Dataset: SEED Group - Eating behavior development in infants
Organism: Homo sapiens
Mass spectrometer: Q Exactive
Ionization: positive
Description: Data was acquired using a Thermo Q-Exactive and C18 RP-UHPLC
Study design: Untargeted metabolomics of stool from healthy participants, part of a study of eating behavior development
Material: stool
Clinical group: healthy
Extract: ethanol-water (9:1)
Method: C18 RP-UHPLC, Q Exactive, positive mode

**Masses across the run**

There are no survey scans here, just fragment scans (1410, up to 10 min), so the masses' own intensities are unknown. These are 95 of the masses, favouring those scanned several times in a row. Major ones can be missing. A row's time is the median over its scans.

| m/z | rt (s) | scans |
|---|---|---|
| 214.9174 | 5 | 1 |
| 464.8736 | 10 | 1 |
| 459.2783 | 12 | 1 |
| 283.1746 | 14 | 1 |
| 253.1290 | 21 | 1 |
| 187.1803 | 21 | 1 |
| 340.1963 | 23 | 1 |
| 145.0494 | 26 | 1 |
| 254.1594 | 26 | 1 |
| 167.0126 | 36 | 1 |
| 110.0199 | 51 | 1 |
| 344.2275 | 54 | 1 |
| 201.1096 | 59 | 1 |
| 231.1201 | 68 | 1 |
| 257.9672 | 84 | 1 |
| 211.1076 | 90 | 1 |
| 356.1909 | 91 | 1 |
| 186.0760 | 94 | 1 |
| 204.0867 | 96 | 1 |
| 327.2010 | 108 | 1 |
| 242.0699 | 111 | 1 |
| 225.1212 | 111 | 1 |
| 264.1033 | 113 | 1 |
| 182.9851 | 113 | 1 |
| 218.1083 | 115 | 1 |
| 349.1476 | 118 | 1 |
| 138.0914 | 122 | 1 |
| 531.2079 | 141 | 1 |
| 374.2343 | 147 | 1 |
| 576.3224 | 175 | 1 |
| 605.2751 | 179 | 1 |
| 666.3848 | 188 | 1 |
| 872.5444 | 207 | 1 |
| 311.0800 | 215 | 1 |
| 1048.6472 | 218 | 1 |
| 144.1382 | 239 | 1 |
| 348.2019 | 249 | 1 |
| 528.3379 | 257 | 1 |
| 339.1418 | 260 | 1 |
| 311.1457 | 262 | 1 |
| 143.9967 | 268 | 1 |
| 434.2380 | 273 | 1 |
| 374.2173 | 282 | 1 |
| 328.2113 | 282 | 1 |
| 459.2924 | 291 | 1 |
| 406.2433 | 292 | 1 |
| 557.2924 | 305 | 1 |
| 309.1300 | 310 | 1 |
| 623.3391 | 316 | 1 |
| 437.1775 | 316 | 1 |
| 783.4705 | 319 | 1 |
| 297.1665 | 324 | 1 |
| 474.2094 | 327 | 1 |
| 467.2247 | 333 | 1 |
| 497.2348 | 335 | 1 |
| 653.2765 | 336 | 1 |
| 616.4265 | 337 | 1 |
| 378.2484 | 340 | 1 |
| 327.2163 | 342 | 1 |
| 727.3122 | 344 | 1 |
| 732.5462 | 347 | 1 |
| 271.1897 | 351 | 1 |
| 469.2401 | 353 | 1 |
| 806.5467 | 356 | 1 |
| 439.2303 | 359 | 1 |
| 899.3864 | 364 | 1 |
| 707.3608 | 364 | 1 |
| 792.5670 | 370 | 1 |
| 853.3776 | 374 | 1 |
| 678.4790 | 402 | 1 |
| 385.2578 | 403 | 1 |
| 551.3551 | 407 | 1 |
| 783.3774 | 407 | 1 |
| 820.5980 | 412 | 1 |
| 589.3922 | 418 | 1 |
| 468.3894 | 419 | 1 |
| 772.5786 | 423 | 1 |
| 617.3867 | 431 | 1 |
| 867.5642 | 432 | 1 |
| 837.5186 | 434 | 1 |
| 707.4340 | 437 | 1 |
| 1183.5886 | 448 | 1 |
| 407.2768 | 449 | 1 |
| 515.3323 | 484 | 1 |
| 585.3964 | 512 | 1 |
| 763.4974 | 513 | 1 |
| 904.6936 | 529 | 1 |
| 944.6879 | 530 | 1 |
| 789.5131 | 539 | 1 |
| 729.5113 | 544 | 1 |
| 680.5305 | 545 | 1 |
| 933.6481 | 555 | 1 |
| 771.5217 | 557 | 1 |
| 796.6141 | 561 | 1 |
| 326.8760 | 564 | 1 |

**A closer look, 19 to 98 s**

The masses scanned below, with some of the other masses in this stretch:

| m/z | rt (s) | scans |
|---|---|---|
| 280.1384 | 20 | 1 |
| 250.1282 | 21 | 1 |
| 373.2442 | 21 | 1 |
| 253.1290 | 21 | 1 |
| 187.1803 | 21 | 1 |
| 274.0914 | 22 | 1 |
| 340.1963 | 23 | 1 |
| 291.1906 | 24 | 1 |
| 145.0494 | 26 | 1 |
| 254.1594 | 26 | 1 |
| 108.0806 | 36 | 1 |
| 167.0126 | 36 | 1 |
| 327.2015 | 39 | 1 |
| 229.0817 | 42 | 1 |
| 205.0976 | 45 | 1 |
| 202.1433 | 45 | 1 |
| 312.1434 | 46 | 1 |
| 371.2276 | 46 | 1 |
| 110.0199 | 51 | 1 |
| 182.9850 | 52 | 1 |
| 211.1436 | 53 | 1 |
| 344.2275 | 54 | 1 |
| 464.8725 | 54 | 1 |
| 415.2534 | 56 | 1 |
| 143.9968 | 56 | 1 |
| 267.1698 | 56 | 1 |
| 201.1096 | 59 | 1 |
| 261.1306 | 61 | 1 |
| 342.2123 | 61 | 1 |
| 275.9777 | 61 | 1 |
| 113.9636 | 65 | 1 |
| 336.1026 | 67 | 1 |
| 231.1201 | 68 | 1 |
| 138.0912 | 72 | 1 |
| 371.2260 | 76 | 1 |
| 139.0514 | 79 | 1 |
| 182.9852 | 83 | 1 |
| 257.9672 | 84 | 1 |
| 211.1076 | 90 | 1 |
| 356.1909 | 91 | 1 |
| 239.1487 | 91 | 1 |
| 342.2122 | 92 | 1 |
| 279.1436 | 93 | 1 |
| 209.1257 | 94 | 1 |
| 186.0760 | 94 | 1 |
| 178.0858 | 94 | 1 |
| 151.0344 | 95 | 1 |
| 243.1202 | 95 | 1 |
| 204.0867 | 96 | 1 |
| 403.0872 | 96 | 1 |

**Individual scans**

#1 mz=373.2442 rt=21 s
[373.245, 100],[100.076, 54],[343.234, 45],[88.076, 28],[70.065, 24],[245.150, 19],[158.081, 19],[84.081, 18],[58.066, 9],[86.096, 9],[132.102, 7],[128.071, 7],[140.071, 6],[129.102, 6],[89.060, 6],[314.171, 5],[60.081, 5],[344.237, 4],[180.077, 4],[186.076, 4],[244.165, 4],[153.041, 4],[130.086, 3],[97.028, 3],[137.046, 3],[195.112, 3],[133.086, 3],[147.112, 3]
The ion is C17H33N4O5+. Confidence 0.93.
Peaks:
373.245 = C17H33N4O5+ (precursor)
343.234 = C16H31N4O4+ loss of CH2O
314.171 = C14H24N3O5+ loss of C3H9N
245.150 = C11H21N2O4+ loss of C6H12N2O
244.165 = C11H22N3O3+ loss of C6H11NO2
186.076 = C8H12NO4+ loss of C9H21N3O
180.077 = C8H10N3O2+
158.081 = C7H12NO3+
153.041 = C5H5N4O2+
147.112 = C6H15N2O2+
140.071 = C7H10NO2+
137.046 = C5H5N4O+
132.102 = C6H14NO2+
130.086 = C6H12NO2+
129.102 = C6H13N2O+
128.071 = C6H10NO2+
100.076 = C5H10NO+
97.028 = C5H5O2+
88.076 = C4H10NO+
86.096 = C5H12N+
84.081 = C5H10N+
70.065 = C4H8N+
60.081 = C3H10N+
58.066 = C3H8N+

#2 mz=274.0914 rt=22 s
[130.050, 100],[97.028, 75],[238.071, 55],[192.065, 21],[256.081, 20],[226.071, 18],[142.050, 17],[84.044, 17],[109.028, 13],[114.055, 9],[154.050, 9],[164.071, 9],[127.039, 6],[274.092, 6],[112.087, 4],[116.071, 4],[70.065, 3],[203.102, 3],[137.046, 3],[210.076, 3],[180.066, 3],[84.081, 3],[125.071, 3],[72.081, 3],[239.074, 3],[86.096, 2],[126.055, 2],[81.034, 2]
The ion is C11H16NO7+. Confidence 0.99. Likely class: Carboxylic acids and derivatives.
Peaks:
274.092 = C11H16NO7+ (precursor)
256.081 = C11H14NO6+ loss of H2O
238.071 = C11H12NO5+ loss of 2 H2O
226.071 = C10H12NO5+ loss of CH4O2
192.065 = C10H10NO3+
164.071 = C9H10NO2+ loss of C2H6O5
154.050 = C7H8NO3+ loss of C4H8O4
142.050 = C6H8NO3+ loss of C5H8O4
130.050 = C5H8NO3+ loss of C6H8O4
127.039 = C6H7O3+ loss of C5H9NO4
114.055 = C5H8NO2+ loss of C6H8O5
109.028 = C6H5O2+ loss of C5H11NO5
97.028 = C5H5O2+ loss of C6H11NO5
84.044 = C4H6NO+ loss of C7H10O6
Structure candidates for C11H17NO8 [M+H-H2O]+, most likely first:
0.12 N-Fructosyl pyroglutamate, O=C(O)C1CCC(=O)N1CC1(O)OC(CO)C(O)C1O
0.07 O=C(O)C1CCC(=O)N1CC1(O)OCC(O)C(O)C1O
0.04 O=C(CN1C(=O)CCC1C(=O)O)C(O)C(O)C(O)CO
0.77 other

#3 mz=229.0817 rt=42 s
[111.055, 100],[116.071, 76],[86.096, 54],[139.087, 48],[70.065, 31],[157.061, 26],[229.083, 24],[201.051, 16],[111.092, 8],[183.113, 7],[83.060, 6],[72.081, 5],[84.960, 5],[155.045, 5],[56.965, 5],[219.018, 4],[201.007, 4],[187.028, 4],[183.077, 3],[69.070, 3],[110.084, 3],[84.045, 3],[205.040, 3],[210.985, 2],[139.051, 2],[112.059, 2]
C9H13N2O5+; most likely C9H12N2O5 as [M+H]+. No structure assigned. Confidence 0.84. Likely class: Carboxylic acids and derivatives.
Peaks:
229.083 = C9H13N2O5+ (precursor)
201.051 = C7H9N2O5+ loss of C2H4
157.061 = C6H9N2O3+ loss of C3H4O2
155.045 = C6H7N2O3+ loss of C3H6O2
139.087 = C7H11N2O+ loss of C2H2O4
116.071 = C5H10NO2+ loss of C4H3NO3
111.092 = C6H11N2+ loss of C3H2O5
111.055 = C5H7N2O+ loss of C4H6O4
83.060 = C4H7N2+ loss of C5H6O5
72.081 = C4H10N+ loss of C5H3NO5
70.065 = C4H8N+ loss of C5H5NO5

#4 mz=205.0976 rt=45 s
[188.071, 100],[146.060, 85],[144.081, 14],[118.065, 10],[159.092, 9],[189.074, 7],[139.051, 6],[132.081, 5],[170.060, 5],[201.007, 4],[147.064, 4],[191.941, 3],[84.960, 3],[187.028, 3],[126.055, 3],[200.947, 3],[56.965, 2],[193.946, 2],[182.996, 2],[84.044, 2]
[M+H]+ of Tryptophan (C11H12N2O2); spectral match. NC(Cc1c[nH]c2ccccc12)C(=O)O The spectrum does not separate it from O=C(O)CNCc1c[nH]c2ccccc12. Compound class: Organoheterocyclic compounds / Indoles and derivatives.
Peaks:
188.071 = C11H10NO2+ loss of NH3
170.060 = C11H8NO+ loss of H2O + NH3
159.092 = C10H11N2+ loss of CH2O2
146.060 = C9H8NO+ loss of C2H5NO
144.081 = C10H10N+ loss of CH3NO2
132.081 = C9H10N+ loss of C2H3NO2
118.065 = C8H8N+ loss of C3H5NO2

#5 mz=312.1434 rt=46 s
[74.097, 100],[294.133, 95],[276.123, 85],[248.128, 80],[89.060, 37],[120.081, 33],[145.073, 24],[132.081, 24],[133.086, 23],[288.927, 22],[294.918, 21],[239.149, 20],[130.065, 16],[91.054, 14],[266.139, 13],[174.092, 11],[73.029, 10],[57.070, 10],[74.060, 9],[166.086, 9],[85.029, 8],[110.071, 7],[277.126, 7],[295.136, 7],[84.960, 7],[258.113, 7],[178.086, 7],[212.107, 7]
Tentative composition C15H22NO6+. Confidence 0.76.
Peaks:
294.133 = C15H20NO5+ loss of H2O
276.123 = C15H18NO4+ loss of 2 H2O
266.139 = C14H20NO4+ loss of CH2O2
258.113 = C15H16NO3+ loss of 3 H2O
248.128 = C14H18NO3+ loss of CH2O2 + H2O
212.107 = C14H14NO+
178.086 = C10H12NO2+ loss of C5H10O4
174.092 = C11H12NO+ loss of C4H10O5
166.086 = C9H12NO2+ loss of C6H10O4
132.081 = C9H10N+ loss of C6H12O6
130.065 = C9H8N+ loss of C6H14O6
120.081 = C8H10N+ loss of C7H12O6
91.054 = C7H7+
89.060 = C4H9O2+
85.029 = C4H5O2+
74.097 = C4H12N+
74.060 = C3H8NO+
73.029 = C3H5O2+
57.070 = C4H9+

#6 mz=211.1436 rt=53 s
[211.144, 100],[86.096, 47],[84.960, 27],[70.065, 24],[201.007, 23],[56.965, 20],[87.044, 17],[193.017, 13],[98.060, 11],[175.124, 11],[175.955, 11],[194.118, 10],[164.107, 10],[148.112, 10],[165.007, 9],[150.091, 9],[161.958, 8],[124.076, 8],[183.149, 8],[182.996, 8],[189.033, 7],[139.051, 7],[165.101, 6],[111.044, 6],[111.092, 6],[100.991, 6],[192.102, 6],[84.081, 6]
The ion is C11H19N2O2+. Confidence 0.92.
Peaks:
211.144 = C11H19N2O2+ (precursor)
194.118 = C11H16NO2+ loss of NH3
183.149 = C10H19N2O+ loss of CO
175.124 = C11H15N2+ loss of 2 H2O
164.107 = C10H14NO+ loss of CH5NO
150.091 = C9H12NO+ loss of C2H7NO
148.112 = C10H14N+ loss of CH5NO2
124.076 = C7H10NO+ loss of C4H9NO
111.092 = C6H11N2+ loss of C5H8O2
111.044 = C6H7O2+ loss of C5H12N2
98.060 = C5H8NO+ loss of C6H11NO
87.044 = C4H7O2+ loss of C7H12N2
86.096 = C5H12N+ loss of C6H7NO2
84.081 = C5H10N+ loss of C6H9NO2
70.065 = C4H8N+ loss of C7H11NO2
Structure candidates for C11H18N2O2 [M+H]+, most likely first:
0.22 Cyclo(proline-leucine), CC(C)CC1NC(=O)C2CCCN2C1=O
0.78 other

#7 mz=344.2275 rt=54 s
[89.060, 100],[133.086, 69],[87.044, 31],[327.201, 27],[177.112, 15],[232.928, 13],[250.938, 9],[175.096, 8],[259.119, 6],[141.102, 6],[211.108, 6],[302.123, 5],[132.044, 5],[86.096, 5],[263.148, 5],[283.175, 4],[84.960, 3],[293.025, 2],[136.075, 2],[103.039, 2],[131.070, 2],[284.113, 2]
heptaethylene glycol, OCCOCCOCCOCCOCCOCCOCCO; C14H30O8, [M+NH4]+. No standard was run. Confidence 0.91. Likely class: Organooxygen compounds.
Peaks:
327.201 = C14H31O8+ loss of NH3
263.148 = C12H23O6+
177.112 = C8H17O4+ (*CCOCCOCCOCCO)
175.096 = C8H15O4+
89.060 = C4H9O2+ (*CCOCCO)
87.044 = C4H7O2+
Structure candidates for C14H30O8 [M+NH4]+, most likely first:
0.91 heptaethylene glycol, OCCOCCOCCOCCOCCOCCOCCO
0.09 other

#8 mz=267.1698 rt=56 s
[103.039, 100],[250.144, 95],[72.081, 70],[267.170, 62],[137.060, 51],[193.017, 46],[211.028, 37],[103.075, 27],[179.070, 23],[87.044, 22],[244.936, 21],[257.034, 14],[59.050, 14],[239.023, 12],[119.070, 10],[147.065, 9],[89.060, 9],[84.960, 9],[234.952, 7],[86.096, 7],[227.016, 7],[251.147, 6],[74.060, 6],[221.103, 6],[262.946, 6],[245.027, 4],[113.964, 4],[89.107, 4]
C14H23N2O3+; most likely C14H22N2O3 as [M+H]+. No structure assigned. Confidence 0.94. Likely class: Phenols.
Peaks:
267.170 = C14H23N2O3+ (precursor)
250.144 = C14H20NO3+ loss of NH3
179.070 = C10H11O3+ loss of C4H12N2
137.060 = C8H9O2+ loss of C6H14N2O
119.070 = C5H11O3+ loss of C9H12N2
103.075 = C5H11O2+ loss of C9H12N2O
103.039 = C4H7O3+ loss of C10H16N2
89.107 = C4H13N2+ loss of C10H10O3
87.044 = C4H7O2+ loss of C10H16N2O
86.096 = C5H12N+ loss of C9H11NO3
74.060 = C3H8NO+ loss of C11H15NO2
72.081 = C4H10N+ loss of C10H13NO3
59.050 = C3H7O+
Structure candidates for C14H22N2O3 [M+H]+, most likely first:
0.46 COc1cc(CCC(=O)NCCCCN)ccc1O
0.04 COc1ccc(CCC(=O)NCCCCN)cc1O (in silico)
0.50 other

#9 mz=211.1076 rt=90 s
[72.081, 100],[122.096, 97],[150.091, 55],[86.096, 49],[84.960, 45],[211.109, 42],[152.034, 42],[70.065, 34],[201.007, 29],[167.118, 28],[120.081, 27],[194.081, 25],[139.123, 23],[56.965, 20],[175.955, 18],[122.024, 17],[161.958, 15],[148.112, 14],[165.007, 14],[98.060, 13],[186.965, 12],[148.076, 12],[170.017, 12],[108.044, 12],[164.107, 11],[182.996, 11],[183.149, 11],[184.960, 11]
C10H15N2O3+; most likely C10H14N2O3 as [M+H]+. No structure assigned. Confidence 0.82.
Peaks:
211.109 = C10H15N2O3+ (precursor)
194.081 = C10H12NO3+ loss of NH3
167.118 = C9H15N2O+ loss of CO2
152.034 = C7H6NO3+ loss of C3H9N
150.091 = C9H12NO+ loss of CH3NO2
148.076 = C9H10NO+ loss of CH5NO2
139.123 = C8H15N2+ loss of C2O3
122.096 = C8H12N+ loss of C2H3NO3
122.024 = C6H4NO2+ loss of C4H11NO
120.081 = C8H10N+ loss of C2H5NO3
108.044 = C6H6NO+ loss of C4H9NO2
98.060 = C5H8NO+ loss of C5H7NO2
86.096 = C5H12N+ loss of C5H3NO3
72.081 = C4H10N+ loss of C6H5NO3
70.065 = C4H8N+ loss of C6H7NO3

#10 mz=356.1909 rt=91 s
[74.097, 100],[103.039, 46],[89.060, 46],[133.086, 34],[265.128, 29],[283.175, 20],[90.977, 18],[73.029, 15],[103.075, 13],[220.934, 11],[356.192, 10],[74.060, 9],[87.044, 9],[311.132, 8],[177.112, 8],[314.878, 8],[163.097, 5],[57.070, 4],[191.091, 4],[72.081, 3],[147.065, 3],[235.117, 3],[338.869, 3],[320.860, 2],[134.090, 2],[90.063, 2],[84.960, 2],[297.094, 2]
Tentative composition C14H30NO9+. Confidence 0.68.
Peaks:
356.192 = C14H30NO9+ (precursor)
311.132 = C12H23O9+ loss of C2H7N
283.175 = C12H27O7+ loss of C2H3NO2
265.128 = C11H21O7+ loss of C3H9NO2
177.112 = C8H17O4+ loss of C6H13NO5
163.097 = C7H15O4+ loss of C7H15NO5
103.075 = C5H11O2+
103.039 = C4H7O3+
89.060 = C4H9O2+
87.044 = C4H7O2+
73.029 = C3H5O2+

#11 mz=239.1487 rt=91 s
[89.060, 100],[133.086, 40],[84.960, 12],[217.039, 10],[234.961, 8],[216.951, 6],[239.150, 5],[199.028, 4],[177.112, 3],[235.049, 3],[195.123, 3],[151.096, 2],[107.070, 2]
Likely pentaethylene glycol, OCCOCCOCCOCCOCCO (C10H22O6, [M+H]+). Confidence 0.86. Likely class: Organooxygen compounds.
Peaks:
239.150 = C10H23O6+ (precursor)
89.060 = C4H9O2+ (*CCOCCO)
Structure candidates for C10H22O6 [M+H]+, most likely first:
0.86 pentaethylene glycol, OCCOCCOCCOCCOCCO
0.14 other

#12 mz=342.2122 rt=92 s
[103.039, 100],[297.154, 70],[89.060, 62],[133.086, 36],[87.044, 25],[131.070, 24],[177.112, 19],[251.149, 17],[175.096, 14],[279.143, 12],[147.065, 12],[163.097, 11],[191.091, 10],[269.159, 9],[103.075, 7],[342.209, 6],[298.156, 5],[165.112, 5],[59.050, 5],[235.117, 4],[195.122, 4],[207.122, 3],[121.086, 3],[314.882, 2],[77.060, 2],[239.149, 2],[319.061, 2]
Tentatively CCOC(=O)COCCOCCOCCOCCOCCO or a related isomer (C14H28O8, [M+NH4]+). Confidence 0.51.
Peaks:
342.209 = C14H32NO8+ (precursor)
297.154 = C12H25O8+ loss of C2H7N
279.143 = C12H23O7+
269.159 = C11H25O7+ loss of C3H7NO
251.149 = C11H23O6+ loss of C3H9NO2
177.112 = C8H17O4+ loss of C6H15NO4
175.096 = C8H15O4+
165.112 = C7H17O4+ loss of C7H15NO4
163.097 = C7H15O4+ loss of C7H17NO4
147.065 = C6H11O4+
131.070 = C6H11O3+
103.075 = C5H11O2+
103.039 = C4H7O3+
89.060 = C4H9O2+
87.044 = C4H7O2+
59.050 = C3H7O+
Structure candidates for C14H28O8 [M+NH4]+, most likely first:
0.42 CCOC(=O)COCCOCCOCCOCCOCCO
0.58 other

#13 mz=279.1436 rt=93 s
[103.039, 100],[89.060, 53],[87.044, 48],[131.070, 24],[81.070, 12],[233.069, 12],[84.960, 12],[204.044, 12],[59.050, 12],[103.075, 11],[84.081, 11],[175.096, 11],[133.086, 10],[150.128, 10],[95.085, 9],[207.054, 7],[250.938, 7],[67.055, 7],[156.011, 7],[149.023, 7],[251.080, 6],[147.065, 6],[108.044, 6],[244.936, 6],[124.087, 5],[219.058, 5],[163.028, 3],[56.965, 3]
Fragments with one fitting formula: 150.128 C10H16N+, 131.070 C6H11O3+, 124.087 C6H10N3+, 108.044 C6H6NO+, 103.075 C5H11O2+, 103.039 C4H7O3+, 95.085 C7H11+, 89.060 C4H9O2+, 87.044 C4H7O2+, 84.081 C5H10N+, 81.070 C6H9+, 67.055 C5H7+, 59.050 C3H7O+. Possible markers: 89.060 (polyethylene glycol unit).

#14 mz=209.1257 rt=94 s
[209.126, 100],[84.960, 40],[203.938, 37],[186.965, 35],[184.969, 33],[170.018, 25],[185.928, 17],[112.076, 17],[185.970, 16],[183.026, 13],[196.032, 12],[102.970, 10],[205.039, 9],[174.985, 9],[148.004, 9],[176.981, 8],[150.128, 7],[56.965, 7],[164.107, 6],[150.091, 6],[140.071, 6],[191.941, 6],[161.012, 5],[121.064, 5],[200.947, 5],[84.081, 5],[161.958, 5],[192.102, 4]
The ion is C9H18N2NaO2+. Another ion of the same compound would help confirm this. Some main peaks are unassigned, so the spectrum may be mixed.

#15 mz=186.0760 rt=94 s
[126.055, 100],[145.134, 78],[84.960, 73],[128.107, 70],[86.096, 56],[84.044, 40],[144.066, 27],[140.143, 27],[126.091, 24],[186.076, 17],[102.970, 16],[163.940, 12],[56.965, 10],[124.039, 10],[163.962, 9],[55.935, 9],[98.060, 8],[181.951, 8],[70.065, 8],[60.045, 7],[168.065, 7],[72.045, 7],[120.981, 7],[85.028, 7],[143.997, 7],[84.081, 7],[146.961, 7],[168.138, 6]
The ion is C8H12NO4+.

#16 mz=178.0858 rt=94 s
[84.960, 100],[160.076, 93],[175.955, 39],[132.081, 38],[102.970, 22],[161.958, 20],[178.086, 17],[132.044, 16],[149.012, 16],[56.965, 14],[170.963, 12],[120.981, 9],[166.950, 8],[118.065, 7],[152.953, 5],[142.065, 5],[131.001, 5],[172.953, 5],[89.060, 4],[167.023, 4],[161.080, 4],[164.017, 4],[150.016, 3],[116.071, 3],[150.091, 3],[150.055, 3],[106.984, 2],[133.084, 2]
C10H12NO2+; most likely C10H11NO2 as [M+H]+. No structure assigned. Some main peaks are unassigned, so the spectrum may be mixed.

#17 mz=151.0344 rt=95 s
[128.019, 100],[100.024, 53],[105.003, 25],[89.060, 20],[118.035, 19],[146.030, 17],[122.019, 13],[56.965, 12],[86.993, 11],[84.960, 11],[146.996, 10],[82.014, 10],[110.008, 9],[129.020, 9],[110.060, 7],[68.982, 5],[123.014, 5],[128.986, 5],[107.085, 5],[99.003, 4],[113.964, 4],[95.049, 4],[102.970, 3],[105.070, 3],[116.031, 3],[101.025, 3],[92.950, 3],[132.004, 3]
Likely magnesium adduct ion: MgC5H7N2O2+. A better scan would help confirm this. Confidence 0.71.

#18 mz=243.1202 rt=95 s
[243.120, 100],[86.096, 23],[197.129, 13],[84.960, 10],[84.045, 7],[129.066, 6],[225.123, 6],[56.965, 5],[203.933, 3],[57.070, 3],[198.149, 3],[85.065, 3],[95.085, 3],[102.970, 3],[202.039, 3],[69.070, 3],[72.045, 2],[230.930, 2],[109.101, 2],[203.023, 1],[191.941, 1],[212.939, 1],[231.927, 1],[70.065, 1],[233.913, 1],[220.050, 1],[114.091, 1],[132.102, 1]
Fragments with one fitting formula: 114.091 C6H12NO+, 86.096 C5H12N+, 85.065 C5H9O+, 84.045 C4H6NO+, 72.045 C3H6NO+, 70.065 C4H8N+, 69.070 C5H9+, 57.070 C4H9+. Possible markers: 86.096 (leucine or isoleucine immonium), 84.045 (glutamate or glutamine fragment).

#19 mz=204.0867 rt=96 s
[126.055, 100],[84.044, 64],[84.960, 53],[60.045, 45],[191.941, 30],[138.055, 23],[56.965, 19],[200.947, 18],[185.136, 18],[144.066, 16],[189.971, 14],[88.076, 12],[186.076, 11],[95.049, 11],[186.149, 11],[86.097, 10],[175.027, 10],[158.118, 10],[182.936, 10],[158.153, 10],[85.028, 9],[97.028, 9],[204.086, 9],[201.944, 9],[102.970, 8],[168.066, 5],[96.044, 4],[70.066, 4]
The ion is C8H14NO5+. Confidence 1.00.
Peaks:
204.086 = C8H14NO5+ (precursor)
186.076 = C8H12NO4+ loss of H2O
168.066 = C8H10NO3+ loss of 2 H2O
144.066 = C6H10NO3+ loss of C2H4O2
138.055 = C7H8NO2+
126.055 = C6H8NO2+ loss of C2H6O3
97.028 = C5H5O2+ loss of C3H9NO3
96.044 = C5H6NO+ loss of C3H8O4
95.049 = C6H7O+ loss of C2H7NO4
88.076 = C4H10NO+ loss of C4H4O4
86.097 = C5H12N+ loss of C3H2O5
85.028 = C4H5O2+ loss of C4H9NO3
84.044 = C4H6NO+ loss of C4H8O4
70.066 = C4H8N+ loss of C4H6O5
60.045 = C2H6NO+ loss of C6H8O4

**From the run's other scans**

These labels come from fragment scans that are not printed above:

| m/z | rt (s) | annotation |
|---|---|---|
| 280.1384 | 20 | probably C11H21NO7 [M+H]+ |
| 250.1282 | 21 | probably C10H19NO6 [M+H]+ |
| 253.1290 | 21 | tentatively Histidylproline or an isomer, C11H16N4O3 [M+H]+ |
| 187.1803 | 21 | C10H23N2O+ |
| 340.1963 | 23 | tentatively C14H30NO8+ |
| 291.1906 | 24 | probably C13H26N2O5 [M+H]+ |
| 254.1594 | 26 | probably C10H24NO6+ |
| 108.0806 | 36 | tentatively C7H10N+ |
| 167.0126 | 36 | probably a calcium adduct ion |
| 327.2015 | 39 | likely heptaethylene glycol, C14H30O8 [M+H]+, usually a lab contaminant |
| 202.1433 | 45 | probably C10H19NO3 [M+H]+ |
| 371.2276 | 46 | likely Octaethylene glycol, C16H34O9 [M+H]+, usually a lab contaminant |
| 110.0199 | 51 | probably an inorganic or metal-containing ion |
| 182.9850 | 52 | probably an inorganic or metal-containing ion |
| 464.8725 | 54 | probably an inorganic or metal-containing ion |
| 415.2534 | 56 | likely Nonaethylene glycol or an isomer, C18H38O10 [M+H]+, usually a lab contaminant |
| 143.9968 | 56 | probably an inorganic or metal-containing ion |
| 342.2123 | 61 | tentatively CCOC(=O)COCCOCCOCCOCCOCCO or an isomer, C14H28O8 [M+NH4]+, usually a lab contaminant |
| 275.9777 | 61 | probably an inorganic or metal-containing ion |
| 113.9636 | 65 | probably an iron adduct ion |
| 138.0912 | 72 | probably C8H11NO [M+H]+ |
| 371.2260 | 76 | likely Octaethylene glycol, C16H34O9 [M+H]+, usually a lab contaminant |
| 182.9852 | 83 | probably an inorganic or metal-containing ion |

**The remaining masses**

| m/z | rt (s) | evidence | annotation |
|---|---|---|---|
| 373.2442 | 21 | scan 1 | C17H33N4O5+ |
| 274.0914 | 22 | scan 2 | C11H16NO7+ |
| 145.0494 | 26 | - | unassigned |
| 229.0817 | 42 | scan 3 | probably C9H12N2O5 [M+H]+ |
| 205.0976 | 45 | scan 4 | putatively Tryptophan or an isomer, C11H12N2O2 [M+H]+ |
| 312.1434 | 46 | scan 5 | tentatively C15H22NO6+ |
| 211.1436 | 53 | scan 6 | C11H19N2O2+ |
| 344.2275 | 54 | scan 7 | heptaethylene glycol, C14H30O8 [M+NH4]+, usually a lab contaminant |
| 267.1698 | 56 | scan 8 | probably C14H22N2O3 [M+H]+ |
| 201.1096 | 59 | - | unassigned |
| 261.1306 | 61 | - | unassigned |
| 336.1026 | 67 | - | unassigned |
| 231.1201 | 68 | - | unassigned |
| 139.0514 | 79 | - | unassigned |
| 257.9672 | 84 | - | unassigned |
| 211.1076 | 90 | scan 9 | probably C10H14N2O3 [M+H]+ |
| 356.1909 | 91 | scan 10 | tentatively C14H30NO9+ |
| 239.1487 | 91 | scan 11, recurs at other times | likely pentaethylene glycol, C10H22O6 [M+H]+, usually a lab contaminant (perhaps background, or a peak's tail) |
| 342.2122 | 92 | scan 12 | tentatively CCOC(=O)COCCOCCOCCOCCOCCO or an isomer, C14H28O8 [M+NH4]+, usually a lab contaminant |
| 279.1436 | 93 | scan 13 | unassigned |
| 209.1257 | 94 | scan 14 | probably C9H18N2NaO2+ (the spectrum may be mixed) |
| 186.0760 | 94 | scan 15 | probably C8H12NO4+ |
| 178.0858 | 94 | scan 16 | probably C10H11NO2 [M+H]+ (the spectrum may be mixed) |
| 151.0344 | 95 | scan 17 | probably a magnesium adduct ion |
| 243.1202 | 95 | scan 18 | unassigned |
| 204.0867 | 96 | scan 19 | C8H14NO5+ |
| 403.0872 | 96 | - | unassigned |